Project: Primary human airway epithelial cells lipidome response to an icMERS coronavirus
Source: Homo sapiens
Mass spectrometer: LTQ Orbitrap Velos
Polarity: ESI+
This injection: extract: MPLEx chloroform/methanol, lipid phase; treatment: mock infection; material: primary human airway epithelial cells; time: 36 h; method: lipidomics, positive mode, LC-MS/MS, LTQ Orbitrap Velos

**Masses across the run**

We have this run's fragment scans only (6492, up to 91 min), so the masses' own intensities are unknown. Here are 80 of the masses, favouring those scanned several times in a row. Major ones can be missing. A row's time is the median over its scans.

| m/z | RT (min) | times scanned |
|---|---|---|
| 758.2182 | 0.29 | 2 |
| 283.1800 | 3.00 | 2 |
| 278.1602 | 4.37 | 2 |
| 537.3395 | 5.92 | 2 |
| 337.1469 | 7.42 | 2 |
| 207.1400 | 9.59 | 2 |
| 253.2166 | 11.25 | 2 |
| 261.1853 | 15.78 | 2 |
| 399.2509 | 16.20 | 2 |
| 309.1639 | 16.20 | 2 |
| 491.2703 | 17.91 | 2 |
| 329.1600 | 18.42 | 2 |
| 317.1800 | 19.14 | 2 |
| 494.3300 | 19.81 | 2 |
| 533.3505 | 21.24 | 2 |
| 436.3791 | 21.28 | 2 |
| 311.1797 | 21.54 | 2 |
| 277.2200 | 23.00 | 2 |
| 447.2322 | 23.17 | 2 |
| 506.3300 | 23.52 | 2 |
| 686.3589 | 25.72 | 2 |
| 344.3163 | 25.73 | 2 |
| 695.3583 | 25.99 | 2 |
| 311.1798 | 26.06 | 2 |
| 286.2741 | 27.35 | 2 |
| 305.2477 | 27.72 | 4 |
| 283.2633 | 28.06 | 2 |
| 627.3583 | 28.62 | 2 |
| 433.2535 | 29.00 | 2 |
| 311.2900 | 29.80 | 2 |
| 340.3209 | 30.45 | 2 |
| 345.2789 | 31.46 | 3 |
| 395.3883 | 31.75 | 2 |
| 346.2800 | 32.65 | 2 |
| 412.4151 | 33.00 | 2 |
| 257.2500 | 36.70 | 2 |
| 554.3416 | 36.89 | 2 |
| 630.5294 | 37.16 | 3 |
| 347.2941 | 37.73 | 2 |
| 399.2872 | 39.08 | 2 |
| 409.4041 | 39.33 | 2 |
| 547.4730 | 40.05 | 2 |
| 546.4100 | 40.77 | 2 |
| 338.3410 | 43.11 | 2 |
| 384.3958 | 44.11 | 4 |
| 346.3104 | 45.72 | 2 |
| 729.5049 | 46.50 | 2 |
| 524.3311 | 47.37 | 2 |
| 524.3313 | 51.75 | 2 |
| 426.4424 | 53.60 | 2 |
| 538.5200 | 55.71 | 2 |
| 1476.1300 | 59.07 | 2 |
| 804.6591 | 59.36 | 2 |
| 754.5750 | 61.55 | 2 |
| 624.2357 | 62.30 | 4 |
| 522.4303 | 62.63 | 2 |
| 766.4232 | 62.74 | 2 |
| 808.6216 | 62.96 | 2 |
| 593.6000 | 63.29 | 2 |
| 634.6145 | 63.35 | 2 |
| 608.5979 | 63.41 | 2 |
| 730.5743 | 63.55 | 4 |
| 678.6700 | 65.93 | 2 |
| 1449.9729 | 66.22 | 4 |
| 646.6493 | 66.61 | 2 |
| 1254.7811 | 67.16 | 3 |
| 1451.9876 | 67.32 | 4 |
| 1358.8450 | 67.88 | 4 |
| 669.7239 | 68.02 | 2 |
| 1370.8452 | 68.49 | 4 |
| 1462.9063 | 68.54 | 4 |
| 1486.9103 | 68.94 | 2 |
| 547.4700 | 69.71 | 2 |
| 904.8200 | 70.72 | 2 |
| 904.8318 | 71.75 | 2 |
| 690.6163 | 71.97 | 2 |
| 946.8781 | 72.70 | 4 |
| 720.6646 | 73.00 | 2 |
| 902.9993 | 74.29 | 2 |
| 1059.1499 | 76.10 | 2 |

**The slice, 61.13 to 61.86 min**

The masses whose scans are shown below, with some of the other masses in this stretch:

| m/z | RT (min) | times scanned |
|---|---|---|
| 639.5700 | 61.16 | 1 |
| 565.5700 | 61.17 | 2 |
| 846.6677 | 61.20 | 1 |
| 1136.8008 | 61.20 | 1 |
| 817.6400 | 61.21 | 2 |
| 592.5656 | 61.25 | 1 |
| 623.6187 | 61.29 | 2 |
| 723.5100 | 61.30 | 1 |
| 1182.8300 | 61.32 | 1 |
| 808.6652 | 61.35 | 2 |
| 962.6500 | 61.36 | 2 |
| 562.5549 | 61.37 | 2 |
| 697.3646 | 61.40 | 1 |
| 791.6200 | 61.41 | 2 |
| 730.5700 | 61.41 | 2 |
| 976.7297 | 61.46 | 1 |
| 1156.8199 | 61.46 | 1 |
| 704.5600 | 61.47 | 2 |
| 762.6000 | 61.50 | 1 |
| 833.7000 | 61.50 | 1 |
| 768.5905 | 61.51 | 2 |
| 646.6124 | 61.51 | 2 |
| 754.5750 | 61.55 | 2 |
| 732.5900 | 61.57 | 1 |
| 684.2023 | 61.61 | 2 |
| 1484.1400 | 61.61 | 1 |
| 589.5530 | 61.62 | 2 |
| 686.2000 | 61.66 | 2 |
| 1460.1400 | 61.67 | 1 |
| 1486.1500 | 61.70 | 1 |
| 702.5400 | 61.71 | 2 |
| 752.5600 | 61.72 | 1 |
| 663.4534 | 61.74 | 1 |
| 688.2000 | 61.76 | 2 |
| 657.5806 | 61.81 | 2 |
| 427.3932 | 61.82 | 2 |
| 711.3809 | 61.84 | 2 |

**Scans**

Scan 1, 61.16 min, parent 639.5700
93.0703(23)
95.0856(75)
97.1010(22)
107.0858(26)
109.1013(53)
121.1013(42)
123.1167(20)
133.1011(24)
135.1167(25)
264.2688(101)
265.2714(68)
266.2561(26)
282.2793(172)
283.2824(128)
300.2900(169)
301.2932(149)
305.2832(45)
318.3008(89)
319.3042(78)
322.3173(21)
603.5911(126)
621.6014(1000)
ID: Fragments with one fitting formula: 109.1013 C8H13+, 95.0856 C7H11+. Formula: undetermined. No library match.

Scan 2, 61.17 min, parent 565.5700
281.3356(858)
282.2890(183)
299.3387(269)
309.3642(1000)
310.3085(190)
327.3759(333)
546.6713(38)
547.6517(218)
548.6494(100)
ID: The ion is C36H73N2O2+. A better scan would help confirm this. Much of the strong signal is not assigned to this ion.

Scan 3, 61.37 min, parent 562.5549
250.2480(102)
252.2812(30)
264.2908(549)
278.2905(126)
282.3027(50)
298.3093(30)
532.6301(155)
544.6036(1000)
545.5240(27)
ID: The ion is C37H72NO2+. A better scan would help confirm this. Much of the strong signal is not assigned to this ion.

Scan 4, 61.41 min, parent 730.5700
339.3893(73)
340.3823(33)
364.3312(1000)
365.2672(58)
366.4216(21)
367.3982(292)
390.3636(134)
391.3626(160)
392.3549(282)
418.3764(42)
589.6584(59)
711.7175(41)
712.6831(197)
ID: The ion is C41H81NO7P+. A better scan would help confirm this.

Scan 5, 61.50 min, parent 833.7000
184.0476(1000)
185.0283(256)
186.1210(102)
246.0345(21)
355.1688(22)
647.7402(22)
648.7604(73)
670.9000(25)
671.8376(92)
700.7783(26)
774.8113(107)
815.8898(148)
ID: Ion formula probably C47H96N2O7P+. What was isolated is the M+2 isotope of that ion.

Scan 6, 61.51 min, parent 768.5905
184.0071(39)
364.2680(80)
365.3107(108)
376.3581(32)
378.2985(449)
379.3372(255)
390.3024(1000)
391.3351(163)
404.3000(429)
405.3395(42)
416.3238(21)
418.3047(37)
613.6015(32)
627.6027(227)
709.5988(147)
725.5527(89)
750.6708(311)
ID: Ion formula probably C44H83NO7P+.
Peaks: m/z 379.3372 C28H43+ | m/z 390.3024 C24H40NO3+

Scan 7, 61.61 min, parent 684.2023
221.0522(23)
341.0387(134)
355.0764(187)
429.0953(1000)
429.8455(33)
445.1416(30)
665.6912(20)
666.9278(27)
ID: Reads as siloxane background ion. A better scan would help confirm this.

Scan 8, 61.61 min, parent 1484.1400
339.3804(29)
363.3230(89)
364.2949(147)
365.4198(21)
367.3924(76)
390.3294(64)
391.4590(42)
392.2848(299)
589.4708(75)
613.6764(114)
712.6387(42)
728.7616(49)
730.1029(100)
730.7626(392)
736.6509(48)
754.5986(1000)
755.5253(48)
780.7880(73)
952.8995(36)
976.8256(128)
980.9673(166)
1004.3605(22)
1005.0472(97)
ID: Ion formula probably C84H161N2O14P2+. This ion alone may not settle the call. Much of the strong signal is not assigned to this ion.

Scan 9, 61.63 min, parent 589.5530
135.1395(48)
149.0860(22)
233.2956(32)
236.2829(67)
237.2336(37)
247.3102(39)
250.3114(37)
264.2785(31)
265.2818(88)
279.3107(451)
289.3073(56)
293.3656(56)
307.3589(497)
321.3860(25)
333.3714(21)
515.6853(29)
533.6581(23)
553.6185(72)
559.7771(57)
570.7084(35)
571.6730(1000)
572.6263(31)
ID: The ion is C39H73O3+. A better scan would help confirm this. Much of the strong signal is not assigned to this ion.

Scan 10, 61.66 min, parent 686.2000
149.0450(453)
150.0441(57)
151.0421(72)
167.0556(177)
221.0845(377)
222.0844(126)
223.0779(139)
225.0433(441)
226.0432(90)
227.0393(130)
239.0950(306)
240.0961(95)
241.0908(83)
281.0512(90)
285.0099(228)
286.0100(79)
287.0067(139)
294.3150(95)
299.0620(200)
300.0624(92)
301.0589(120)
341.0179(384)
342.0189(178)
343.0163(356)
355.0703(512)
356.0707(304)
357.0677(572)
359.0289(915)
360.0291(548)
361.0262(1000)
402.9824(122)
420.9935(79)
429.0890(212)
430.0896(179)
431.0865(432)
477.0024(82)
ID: Reads as siloxane background ion.

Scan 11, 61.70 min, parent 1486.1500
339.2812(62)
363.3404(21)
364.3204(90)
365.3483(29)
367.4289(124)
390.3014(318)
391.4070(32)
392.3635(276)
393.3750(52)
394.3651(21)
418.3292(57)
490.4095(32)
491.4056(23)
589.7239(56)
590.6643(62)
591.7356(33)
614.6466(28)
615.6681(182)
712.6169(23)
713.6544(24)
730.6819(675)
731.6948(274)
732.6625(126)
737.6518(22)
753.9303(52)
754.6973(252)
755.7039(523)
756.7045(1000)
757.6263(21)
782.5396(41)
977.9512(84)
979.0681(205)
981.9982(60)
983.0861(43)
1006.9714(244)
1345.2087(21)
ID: Ion formula probably C82H164N2NaO14P2+. This ion alone may not settle the call. Much of the strong signal is not assigned to this ion.

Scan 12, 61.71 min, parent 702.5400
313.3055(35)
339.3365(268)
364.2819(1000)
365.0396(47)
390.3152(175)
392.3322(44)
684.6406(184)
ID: Ion formula probably C39H77NO7P+.

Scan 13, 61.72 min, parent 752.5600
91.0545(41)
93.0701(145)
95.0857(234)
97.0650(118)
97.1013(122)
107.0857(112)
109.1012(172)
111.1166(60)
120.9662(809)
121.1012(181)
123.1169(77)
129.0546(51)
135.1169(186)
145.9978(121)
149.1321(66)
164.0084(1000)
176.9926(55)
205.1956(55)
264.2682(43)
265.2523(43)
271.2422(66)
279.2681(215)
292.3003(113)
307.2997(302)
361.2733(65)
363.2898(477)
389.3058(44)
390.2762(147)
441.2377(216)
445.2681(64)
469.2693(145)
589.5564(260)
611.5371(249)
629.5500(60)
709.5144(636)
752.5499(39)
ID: Fragments with one fitting formula: 149.1321 C11H17+, 135.1169 C10H15+, 123.1169 C9H15+, 121.1012 C9H13+, 111.1166 C8H15+, 109.1012 C8H13+, 107.0857 C8H11+, 97.1013 C7H13+, 97.0650 C6H9O+, 95.0857 C7H11+, 93.0701 C7H9+. Formula: undetermined. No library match.

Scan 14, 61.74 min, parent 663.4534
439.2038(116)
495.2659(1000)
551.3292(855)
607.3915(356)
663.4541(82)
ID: Likely Tris(2,4-di-tert-butylphenyl)phosphate, CC(C)(C)c1ccc(OP(=O)(Oc2ccc(C(C)(C)C)cc2C(C)(C)C)Oc2ccc(C(C)(C)C)cc2C(C)(C)C)c(C(C)(C)C)c1 (C42H63O4P, [M+H]+).
Peaks: m/z 439.2038 C26H32O4P+ | m/z 495.2659 C30H40O4P+ | m/z 551.3292 C34H48O4P+ | m/z 607.3915 C38H56O4P+ (loss of C4H8) | m/z 663.4541 C42H64O4P+ precursor
Candidates for C42H63O4P [M+H]+, with the chance of each: Tris(2,4-di-tert-butylphenyl)phosphate, CC(C)(C)c1ccc(OP(=O)(Oc2ccc(C(C)(C)C)cc2C(C)(C)C)Oc2ccc(C(C)(C)C)cc2C(C)(C)C)c(C(C)(C)C)c1: 0.80 | tris(3,5-ditert-butylphenyl) phosphate, CC(C)(C)c1cc(OP(=O)(Oc2cc(C(C)(C)C)cc(C(C)(C)C)c2)Oc2cc(C(C)(C)C)cc(C(C)(C)C)c2)cc(C(C)(C)C)c1: 0.04 | other: 0.16

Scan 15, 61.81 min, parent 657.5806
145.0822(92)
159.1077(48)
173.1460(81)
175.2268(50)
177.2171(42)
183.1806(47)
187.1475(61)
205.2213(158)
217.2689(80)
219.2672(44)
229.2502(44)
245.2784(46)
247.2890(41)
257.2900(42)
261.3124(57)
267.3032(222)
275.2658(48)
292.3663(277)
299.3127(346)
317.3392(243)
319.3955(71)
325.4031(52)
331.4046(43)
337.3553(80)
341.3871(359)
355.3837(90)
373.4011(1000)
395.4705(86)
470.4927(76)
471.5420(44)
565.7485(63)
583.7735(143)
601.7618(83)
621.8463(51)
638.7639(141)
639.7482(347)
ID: The ion is C43H77O4+. A better scan would help confirm this.

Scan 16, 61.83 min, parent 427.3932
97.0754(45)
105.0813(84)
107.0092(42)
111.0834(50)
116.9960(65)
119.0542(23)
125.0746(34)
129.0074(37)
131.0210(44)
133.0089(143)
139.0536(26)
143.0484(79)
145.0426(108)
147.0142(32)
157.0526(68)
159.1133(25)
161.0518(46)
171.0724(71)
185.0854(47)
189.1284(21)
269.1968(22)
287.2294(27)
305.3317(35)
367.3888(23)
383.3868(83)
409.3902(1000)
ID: Ion formula probably C30H51O+. Much of the strong signal is not assigned to this ion.

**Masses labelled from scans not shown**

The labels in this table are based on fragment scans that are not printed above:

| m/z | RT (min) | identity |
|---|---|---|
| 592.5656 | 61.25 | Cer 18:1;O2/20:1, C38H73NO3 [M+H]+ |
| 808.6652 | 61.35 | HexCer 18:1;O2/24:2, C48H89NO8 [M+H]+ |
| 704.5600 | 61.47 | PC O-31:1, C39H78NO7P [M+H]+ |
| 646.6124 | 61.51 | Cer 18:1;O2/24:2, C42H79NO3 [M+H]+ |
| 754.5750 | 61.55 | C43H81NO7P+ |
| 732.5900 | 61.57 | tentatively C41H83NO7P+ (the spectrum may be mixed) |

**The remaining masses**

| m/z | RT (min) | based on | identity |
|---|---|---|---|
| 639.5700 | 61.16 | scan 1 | unknown |
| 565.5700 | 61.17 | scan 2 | probably C36H73N2O2+ (the spectrum may be mixed) |
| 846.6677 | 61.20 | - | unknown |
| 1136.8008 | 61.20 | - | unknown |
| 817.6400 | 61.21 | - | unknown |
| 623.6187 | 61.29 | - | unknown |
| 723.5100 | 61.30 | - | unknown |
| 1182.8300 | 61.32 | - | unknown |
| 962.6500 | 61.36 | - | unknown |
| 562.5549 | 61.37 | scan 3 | probably C37H72NO2+ (the spectrum may be mixed) |
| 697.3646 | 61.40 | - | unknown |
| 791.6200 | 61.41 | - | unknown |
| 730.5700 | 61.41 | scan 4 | probably C41H81NO7P+ |
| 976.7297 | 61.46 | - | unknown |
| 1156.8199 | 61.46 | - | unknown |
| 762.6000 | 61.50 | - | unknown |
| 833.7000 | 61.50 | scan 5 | perhaps an isotope peak of C47H96N2O7P+ |
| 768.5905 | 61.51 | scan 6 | tentatively C44H83NO7P+ |
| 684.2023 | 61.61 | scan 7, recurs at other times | probably a siloxane background ion (perhaps background, or a peak's tail) |
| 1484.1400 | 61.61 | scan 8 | tentatively C84H161N2O14P2+ (the spectrum may be mixed) |
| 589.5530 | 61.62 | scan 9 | probably C39H73O3+ (the spectrum may be mixed) |
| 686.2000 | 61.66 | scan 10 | probably a siloxane background ion |
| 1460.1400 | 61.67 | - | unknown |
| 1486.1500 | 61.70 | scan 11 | tentatively C82H164N2NaO14P2+ (the spectrum may be mixed) |
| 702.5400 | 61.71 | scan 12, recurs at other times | tentatively C39H77NO7P+ (perhaps background, or a peak's tail) |
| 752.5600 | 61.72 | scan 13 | unknown |
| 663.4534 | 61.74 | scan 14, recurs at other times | likely Tris(2,4-di-tert-butylphenyl)phosphate, C42H63O4P [M+H]+, usually a lab contaminant (perhaps background, or a peak's tail) |
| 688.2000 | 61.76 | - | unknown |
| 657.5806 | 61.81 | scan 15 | probably C43H77O4+ |
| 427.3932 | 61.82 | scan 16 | tentatively C30H51O+ (the spectrum may be mixed) |
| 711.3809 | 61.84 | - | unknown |